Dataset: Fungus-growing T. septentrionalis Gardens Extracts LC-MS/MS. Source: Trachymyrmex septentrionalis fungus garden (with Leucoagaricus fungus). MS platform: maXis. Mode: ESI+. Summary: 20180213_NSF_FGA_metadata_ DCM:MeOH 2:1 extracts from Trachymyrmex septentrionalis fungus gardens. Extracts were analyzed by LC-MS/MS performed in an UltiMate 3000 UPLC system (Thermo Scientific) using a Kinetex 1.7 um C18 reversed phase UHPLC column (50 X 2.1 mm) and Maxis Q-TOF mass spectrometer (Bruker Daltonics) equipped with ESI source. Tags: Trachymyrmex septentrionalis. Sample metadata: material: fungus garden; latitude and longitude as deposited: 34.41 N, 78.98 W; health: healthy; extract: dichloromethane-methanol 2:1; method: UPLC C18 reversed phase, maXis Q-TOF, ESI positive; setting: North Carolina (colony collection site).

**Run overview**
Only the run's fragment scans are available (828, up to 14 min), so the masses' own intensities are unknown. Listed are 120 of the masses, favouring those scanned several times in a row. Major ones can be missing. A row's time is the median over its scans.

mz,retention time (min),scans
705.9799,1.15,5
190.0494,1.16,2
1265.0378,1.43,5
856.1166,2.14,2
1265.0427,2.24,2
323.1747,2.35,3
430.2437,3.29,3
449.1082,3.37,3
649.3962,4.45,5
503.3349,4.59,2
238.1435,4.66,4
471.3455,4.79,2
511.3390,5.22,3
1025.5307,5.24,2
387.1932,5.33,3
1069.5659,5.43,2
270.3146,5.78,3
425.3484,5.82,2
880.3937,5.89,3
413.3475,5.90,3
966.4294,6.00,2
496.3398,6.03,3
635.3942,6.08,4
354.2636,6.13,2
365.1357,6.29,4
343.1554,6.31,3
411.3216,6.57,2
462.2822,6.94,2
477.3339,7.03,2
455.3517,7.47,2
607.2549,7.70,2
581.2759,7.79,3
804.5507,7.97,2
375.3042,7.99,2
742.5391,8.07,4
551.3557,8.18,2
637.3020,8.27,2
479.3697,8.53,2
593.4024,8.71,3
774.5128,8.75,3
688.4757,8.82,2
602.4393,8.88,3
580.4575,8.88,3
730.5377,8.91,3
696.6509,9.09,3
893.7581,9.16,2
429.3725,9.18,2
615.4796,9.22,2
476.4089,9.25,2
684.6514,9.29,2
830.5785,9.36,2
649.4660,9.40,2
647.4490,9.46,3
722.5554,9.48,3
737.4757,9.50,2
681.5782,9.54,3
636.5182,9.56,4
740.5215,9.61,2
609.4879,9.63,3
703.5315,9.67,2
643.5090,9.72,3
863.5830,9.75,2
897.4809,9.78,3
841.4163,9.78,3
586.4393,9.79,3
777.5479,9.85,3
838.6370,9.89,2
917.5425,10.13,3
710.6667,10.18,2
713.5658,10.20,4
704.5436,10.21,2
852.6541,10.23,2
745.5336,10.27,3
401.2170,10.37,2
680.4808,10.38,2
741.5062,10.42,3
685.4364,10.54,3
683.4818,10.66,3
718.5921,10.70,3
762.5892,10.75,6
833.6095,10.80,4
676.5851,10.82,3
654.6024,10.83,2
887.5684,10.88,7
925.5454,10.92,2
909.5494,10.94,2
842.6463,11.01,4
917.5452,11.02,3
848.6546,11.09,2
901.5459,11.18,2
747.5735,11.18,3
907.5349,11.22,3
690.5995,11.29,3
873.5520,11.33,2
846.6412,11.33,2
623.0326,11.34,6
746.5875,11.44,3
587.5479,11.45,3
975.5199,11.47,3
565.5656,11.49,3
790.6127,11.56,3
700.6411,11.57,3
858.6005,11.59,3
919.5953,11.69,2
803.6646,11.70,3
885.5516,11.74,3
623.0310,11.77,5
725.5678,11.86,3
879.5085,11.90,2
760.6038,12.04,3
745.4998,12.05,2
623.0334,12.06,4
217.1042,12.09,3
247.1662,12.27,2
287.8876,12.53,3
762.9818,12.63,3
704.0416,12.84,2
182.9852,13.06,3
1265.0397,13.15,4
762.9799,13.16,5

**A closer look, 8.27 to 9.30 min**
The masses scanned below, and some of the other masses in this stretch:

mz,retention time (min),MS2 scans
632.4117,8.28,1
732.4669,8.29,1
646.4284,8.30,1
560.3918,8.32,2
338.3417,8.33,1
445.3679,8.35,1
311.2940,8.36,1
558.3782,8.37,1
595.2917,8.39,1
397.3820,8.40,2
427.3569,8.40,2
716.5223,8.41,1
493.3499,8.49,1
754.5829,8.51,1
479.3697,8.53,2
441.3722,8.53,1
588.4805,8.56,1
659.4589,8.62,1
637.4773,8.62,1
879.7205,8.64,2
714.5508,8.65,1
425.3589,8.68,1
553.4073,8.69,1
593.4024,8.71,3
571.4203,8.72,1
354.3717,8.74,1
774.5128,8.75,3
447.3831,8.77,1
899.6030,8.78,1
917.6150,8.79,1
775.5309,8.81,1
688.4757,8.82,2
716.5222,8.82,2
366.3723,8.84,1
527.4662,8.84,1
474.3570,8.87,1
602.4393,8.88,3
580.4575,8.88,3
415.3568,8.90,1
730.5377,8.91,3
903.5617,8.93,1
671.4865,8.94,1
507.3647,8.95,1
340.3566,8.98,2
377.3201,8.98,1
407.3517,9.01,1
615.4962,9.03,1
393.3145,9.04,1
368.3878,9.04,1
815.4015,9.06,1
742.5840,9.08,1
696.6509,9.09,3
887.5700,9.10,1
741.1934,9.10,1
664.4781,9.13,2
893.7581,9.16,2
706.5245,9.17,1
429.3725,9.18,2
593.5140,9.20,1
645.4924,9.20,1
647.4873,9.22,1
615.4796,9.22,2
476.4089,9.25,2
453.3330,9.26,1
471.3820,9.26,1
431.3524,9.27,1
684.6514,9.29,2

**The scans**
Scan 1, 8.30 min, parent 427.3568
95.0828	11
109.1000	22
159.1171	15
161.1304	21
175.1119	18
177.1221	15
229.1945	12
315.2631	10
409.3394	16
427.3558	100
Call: Composition C29H47O2+; not identified further.

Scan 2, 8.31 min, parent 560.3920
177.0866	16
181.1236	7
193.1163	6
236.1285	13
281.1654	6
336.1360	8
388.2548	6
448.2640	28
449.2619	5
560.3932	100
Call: Tentative composition C31H55NNaO6+. This scan alone may not settle the call.

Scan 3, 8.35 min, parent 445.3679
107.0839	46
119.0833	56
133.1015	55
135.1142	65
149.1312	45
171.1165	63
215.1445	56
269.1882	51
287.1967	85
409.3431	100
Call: Tentative composition C29H49O3+. Some main peaks are unassigned, so the spectrum may be mixed.

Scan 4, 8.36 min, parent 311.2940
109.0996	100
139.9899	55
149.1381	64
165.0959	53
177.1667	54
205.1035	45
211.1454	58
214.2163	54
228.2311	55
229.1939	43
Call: Tentative composition C20H39O2+. Some main peaks are unassigned, so the spectrum may be mixed.

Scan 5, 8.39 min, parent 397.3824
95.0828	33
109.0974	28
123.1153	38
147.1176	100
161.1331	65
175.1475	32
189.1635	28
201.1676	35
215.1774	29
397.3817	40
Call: Tentative composition C29H49+.

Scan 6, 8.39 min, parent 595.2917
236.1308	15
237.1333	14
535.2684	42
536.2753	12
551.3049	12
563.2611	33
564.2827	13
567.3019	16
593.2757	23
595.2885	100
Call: Tentative composition C35H39N4O5+. Class: Tetrapyrroles and derivatives.
Peak formulas, by exact mass:
236.1308 C16H16N2+•
237.1333 C11H17N4O2+
535.2684 C33H35N4O3+ (C2H4O2 lost)
536.2753 C33H36N4O3+•
551.3049 C34H39N4O3+ (CO2 lost)
595.2885 C35H39N4O5+ precursor

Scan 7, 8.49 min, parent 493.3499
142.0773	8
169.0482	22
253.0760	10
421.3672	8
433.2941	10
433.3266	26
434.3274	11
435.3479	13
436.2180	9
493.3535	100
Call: Tentative composition C27H50NaO6+.

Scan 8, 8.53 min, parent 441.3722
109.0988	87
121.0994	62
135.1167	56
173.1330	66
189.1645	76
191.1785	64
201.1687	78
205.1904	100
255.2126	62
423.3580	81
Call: Composition C30H49O2+; not identified further. Class: Prenol lipids.
Peak formulas, by exact mass:
135.1167 C10H15+
173.1330 C13H17+
189.1645 C14H21+
191.1785 C14H23+
255.2126 C19H27+ (C11H22O2 lost)

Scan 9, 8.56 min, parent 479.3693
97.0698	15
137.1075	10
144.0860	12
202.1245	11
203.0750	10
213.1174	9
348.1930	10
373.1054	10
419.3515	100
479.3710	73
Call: Precursor loses C2H4O2 to 419.3515. By mass alone: 137.1075 C8H13N2+. No confident formula. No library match.

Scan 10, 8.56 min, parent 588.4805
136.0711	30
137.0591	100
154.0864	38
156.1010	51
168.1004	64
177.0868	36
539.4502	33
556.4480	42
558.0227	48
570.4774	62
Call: Composition C33H66NO7+; not identified further. This scan alone may not settle the call.

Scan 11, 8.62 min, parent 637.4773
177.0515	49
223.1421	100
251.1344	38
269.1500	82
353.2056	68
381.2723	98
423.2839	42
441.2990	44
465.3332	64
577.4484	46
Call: Ranked ion formulas (unconfirmed): C36H65N2O7+ 0.27. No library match.

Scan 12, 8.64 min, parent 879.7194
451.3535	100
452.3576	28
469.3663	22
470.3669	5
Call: Tentative composition C58H96NaO4+. Class: Steroids and steroid derivatives.
Peak formulas, by exact mass:
451.3535 C29H48NaO2+

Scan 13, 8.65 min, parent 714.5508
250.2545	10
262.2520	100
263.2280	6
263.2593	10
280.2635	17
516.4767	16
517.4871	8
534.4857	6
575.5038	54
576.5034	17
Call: Tentatively the lipid HexCer 34:2;O3 (C40H75NO9, [M+H]+).
Peak formulas, by exact mass:
250.2545 C17H32N+
262.2520 C18H32N+
280.2635 C18H34NO+
516.4767 C34H62NO2+ (C6H14O7 lost)
534.4857 C34H64NO3+ (C6H12O6 lost)
575.5038 C37H67O4+ (C3H9NO5 lost)
576.5034 C36H66NO4+ (C4H10O5 lost)

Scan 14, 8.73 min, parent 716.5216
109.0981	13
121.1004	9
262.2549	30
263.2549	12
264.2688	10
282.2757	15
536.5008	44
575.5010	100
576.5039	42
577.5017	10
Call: Fragments are those of a phosphatidylethanolamine. Mass fits PE 34:2, C39H74NO8P, as [M+H]+. Sum composition; the individual chains are not resolved.
Peak formulas, by exact mass:
121.1004 C9H13+
262.2549 C18H32N+
264.2688 C18H34N+
536.5008 C34H66NO3+ (C5H9O5P lost)
575.5010 C37H67O4+ (C2H8NO4P lost)

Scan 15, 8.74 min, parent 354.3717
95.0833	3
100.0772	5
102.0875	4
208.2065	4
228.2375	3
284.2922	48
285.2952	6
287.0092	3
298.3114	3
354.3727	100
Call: Composition C23H48NO+; not identified further.

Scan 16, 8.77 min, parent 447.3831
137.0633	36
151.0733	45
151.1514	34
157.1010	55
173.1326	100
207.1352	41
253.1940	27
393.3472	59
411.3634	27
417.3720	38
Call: Tentative composition C29H51O3+.

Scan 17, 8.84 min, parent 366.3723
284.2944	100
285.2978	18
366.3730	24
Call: Tentative composition C24H48NO+. This scan alone may not settle the call.
Peak formulas, by exact mass:
284.2944 C18H38NO+ (C6H10 lost)
366.3730 C24H48NO+ precursor

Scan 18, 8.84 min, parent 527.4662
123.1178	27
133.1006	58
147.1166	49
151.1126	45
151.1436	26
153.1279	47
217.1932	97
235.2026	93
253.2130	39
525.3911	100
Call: Tentative composition C32H63O5+. This scan alone may not settle the call.

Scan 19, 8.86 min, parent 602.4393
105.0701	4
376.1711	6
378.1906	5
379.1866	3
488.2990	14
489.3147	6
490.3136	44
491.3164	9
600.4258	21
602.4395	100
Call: Tentative composition C34H61NNaO6+.
Peak formulas, by exact mass:
105.0701 C8H9+
376.1711 C18H27NNaO6+
378.1906 C18H29NNaO6+
488.2990 C26H43NNaO6+ (C8H18 lost)
490.3136 C26H45NNaO6+ (C8H16 lost)
602.4395 C34H61NNaO6+ precursor

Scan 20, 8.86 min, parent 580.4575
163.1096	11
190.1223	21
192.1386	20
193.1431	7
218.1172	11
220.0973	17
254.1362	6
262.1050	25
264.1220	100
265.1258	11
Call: Tentative composition C34H62NO6+. Another ion of the same compound would help confirm this.
Peak formulas, by exact mass:
190.1223 C12H16NO+
192.1386 C12H18NO+
218.1172 C13H16NO2+
220.0973 C12H14NO3+
264.1220 C14H18NO4+

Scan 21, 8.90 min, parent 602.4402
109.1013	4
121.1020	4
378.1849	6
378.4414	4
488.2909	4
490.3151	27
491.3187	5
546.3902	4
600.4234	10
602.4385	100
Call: Tentative composition C34H61NNaO6+. This scan alone may not settle the call.

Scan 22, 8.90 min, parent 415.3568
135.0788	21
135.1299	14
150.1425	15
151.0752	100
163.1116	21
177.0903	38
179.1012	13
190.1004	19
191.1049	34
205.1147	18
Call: Tentative composition C28H47O2+.

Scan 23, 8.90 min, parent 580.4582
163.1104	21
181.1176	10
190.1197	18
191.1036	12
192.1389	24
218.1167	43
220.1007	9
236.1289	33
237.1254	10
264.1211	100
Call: Tentative composition C34H62NO6+. Another ion of the same compound would help confirm this.

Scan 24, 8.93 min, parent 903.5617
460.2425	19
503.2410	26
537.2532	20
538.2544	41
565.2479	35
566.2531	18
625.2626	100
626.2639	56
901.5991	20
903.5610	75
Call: Tentative composition C55H75N4O7+. Class: Tetrapyrroles and derivatives.
Candidates for C55H74N4O7 [M+H]+, with the chance of each:
C=Cc1c(C)c2cc3nc(c4c5nc(cc6[nH]c(cc1[nH]2)c(C)c6CC)C(C)=C5C(=O)OC4(O)C(=O)OC)C(CCC(=O)OCC=C(C)CCCC(C)CCCC(C)CCCC(C)C)C3C (18%)
C=Cc1c(C)c2cc3nc(c4c5nc(cc6[nH]c(cc1[nH]2)c(C)c6CC)C(C)=C5C1(O)OOC41C(=O)OC)C(CCC(=O)OCC=C(C)CCCC(C)CCCC(C)CCCC(C)C)C3C (8%)
other (74%)
Peak formulas, by exact mass:
460.2425 C24H34N3O6+
537.2532 C32H33N4O4+
538.2544 C29H36N3O7+
565.2479 C33H33N4O5+
566.2531 C35H36NO6+
625.2626 C35H37N4O7+
903.5610 C55H75N4O7+ precursor

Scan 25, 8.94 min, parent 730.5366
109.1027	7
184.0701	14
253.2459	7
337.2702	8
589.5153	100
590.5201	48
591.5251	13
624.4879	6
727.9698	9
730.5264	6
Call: Composition C40H77NO8P+; not identified further. Class: Glycerophospholipids.

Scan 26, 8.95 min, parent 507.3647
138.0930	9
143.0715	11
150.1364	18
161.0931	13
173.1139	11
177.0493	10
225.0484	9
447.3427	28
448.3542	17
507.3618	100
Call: Precursor loses C2H4O2 to 447.3427. No confident formula. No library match.

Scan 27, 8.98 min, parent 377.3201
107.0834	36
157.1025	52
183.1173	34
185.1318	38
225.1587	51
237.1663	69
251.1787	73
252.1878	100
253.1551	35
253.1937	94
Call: Likely formula C28H44O2 ([M+H-2H2O]+, ion C28H41+). Some main peaks are unassigned, so the spectrum may be mixed.

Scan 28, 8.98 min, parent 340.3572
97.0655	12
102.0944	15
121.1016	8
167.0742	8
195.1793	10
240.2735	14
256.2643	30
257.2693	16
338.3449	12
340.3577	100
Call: Likely formula C22H45NO ([M+H]+, ion C22H46NO+).

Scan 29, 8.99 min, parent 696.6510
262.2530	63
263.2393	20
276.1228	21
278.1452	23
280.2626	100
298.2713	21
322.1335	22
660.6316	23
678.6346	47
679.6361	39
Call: Composition C43H86NO5+; not identified further.

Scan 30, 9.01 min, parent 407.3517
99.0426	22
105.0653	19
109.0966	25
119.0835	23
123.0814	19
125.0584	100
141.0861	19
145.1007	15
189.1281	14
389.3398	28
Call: Tentative composition C26H47O3+.

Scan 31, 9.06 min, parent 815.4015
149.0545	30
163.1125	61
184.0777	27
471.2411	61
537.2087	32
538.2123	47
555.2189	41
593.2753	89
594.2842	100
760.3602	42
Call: No confident formula. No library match.

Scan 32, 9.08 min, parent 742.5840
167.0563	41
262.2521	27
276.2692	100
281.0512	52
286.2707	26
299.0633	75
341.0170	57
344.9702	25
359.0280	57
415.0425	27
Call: No confident formula. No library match.

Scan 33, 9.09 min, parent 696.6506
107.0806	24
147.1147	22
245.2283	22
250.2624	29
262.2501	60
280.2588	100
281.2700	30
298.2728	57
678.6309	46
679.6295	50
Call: Composition C43H86NO5+; not identified further. Some main peaks are unassigned, so the spectrum may be mixed.

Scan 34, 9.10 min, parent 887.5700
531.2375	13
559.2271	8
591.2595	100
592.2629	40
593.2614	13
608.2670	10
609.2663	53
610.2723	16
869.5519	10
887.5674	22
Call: Tentative composition C55H75N4O6+. This scan alone may not settle the call.

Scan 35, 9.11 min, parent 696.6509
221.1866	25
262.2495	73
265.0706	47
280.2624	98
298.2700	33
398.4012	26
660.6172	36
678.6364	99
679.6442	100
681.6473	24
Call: Composition C43H86NO5+; not identified further. Some main peaks are unassigned, so the spectrum may be mixed.

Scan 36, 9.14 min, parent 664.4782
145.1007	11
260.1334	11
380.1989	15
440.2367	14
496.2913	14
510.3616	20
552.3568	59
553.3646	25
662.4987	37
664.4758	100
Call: Tentative composition C38H66NO8+. This scan alone may not settle the call.

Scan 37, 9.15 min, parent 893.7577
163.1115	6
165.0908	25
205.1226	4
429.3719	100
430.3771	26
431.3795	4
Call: Composition C58H101O6+; not identified further.
Peak formulas, by exact mass:
163.1115 C11H15O+
165.0908 C10H13O2+
429.3719 C29H49O2+

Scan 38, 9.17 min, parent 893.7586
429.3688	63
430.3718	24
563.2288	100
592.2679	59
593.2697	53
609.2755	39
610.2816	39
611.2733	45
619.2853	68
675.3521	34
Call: Tentative composition C58H101O6+. Some main peaks are unassigned, so the spectrum may be mixed.

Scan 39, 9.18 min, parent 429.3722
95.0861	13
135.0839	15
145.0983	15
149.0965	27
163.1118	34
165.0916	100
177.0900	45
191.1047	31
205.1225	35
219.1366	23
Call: Composition C29H49O2+; not identified further.
Peak formulas, by exact mass:
95.0861 C7H11+
149.0965 C10H13O+
163.1118 C11H15O+
165.0916 C10H13O2+
177.0900 C11H13O2+
205.1225 C13H17O2+
219.1366 C14H19O2+

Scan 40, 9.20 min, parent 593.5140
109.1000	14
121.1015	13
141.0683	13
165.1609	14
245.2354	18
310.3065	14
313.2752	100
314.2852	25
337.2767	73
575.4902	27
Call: Likely formula C37H68O5 ([M+H]+, ion C37H69O5+).

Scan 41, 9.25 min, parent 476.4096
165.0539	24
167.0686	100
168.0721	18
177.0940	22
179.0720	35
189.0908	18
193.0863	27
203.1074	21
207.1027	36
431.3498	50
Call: Tentative composition C30H54NO3+.

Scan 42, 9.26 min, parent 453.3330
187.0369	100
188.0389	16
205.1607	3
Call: Tentative composition C28H46NaO3+.
Candidates for C28H46O3 [M+Na]+, with the chance of each:
Cc1c(O)cc2c(c1C=O)OC(C)(CCCC(C)CCCC(C)CCCC(C)C)CC2 (11%)
Cc1cc(O)c(C=O)c2c1OC(C)(CCCC(C)CCCC(C)CCCC(C)C)CC2 (10%)
CC(=O)c1c(O)ccc2c1OC(C)(CCCC(C)CCCC(C)CCCC(C)C)CC2 (6%)
CC(=O)c1cc2c(cc1O)OC(C)(CCCC(C)CCCC(C)CCCC(C)C)CC2 (4%)
other (69%)
Peak formulas, by exact mass:
187.0369 C9H8NaO3+

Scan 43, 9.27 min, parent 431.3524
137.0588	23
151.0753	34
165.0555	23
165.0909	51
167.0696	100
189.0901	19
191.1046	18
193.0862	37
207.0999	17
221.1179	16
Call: Tentative composition C28H47O3+. This scan alone may not settle the call.
Peak formulas, by exact mass:
137.0588 C8H9O2+
151.0753 C9H11O2+
165.0555 C9H9O3+
165.0909 C10H13O2+
167.0696 C9H11O3+
189.0901 C12H13O2+
193.0862 C11H13O3+
221.1179 C13H17O3+

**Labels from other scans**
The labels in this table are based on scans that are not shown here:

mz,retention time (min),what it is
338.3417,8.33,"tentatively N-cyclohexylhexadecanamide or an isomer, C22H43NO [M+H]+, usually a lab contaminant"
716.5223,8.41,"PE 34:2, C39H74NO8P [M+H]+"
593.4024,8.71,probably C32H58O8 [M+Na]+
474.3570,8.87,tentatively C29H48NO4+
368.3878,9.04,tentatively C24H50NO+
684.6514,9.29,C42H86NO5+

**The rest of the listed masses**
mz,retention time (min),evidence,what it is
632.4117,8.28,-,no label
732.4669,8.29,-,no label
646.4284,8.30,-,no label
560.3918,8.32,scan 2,tentatively C31H55NNaO6+
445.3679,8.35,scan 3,tentatively C29H49O3+ (the spectrum may be mixed)
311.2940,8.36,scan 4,tentatively C20H39O2+ (the spectrum may be mixed)
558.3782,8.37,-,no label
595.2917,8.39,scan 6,tentatively C35H39N4O5+
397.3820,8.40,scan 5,tentatively C29H49+
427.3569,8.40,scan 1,probably C29H47O2+
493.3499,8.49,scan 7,tentatively C27H50NaO6+
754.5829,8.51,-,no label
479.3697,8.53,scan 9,no label
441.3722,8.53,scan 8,C30H49O2+
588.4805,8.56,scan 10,probably C33H66NO7+
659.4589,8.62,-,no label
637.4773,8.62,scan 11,no label
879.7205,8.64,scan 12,tentatively C58H96NaO4+
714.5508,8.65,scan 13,"tentatively HexCer 34:2;O3, C40H75NO9 [M+H]+"
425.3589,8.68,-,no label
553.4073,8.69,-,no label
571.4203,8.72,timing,probably [M+H]+ of the molecule that gives 593.4024 (C32H58O8)
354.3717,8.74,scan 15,probably C23H48NO+
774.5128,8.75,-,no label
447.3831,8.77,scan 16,tentatively C29H51O3+
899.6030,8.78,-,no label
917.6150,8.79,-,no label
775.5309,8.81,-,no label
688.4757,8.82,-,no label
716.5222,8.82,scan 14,"PE 34:2, C39H74NO8P [M+H]+"
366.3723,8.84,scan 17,tentatively C24H48NO+
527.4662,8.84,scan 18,tentatively C32H63O5+
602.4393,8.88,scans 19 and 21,tentatively C34H61NNaO6+
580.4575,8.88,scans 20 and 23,tentatively C34H62NO6+
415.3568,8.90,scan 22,tentatively C28H47O2+
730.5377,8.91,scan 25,C40H77NO8P+
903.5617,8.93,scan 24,tentatively C55H75N4O7+
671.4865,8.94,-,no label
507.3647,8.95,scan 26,no label
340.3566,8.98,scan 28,probably C22H45NO [M+H]+
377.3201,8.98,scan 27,probably C28H44O2 [M+H-2H2O]+ (the spectrum may be mixed)
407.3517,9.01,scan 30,tentatively C26H47O3+
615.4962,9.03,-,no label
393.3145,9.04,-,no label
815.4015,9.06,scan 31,no label
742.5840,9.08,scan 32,no label
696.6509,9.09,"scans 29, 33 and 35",probably C43H86NO5+
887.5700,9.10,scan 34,tentatively C55H75N4O6+
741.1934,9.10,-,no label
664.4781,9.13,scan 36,tentatively C38H66NO8+
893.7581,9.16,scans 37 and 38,C58H101O6+
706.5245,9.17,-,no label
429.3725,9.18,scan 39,C29H49O2+
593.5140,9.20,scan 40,probably C37H68O5 [M+H]+
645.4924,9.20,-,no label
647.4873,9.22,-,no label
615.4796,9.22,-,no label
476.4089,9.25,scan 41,tentatively C30H54NO3+
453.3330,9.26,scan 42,tentatively C28H46NaO3+
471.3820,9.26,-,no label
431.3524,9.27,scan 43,tentatively C28H47O3+

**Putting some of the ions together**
- At 8.71 min, 2 masses probably come from one molecule, C32H58O8: 593.4024 [M+Na]+ and 571.4203 [M+H]+.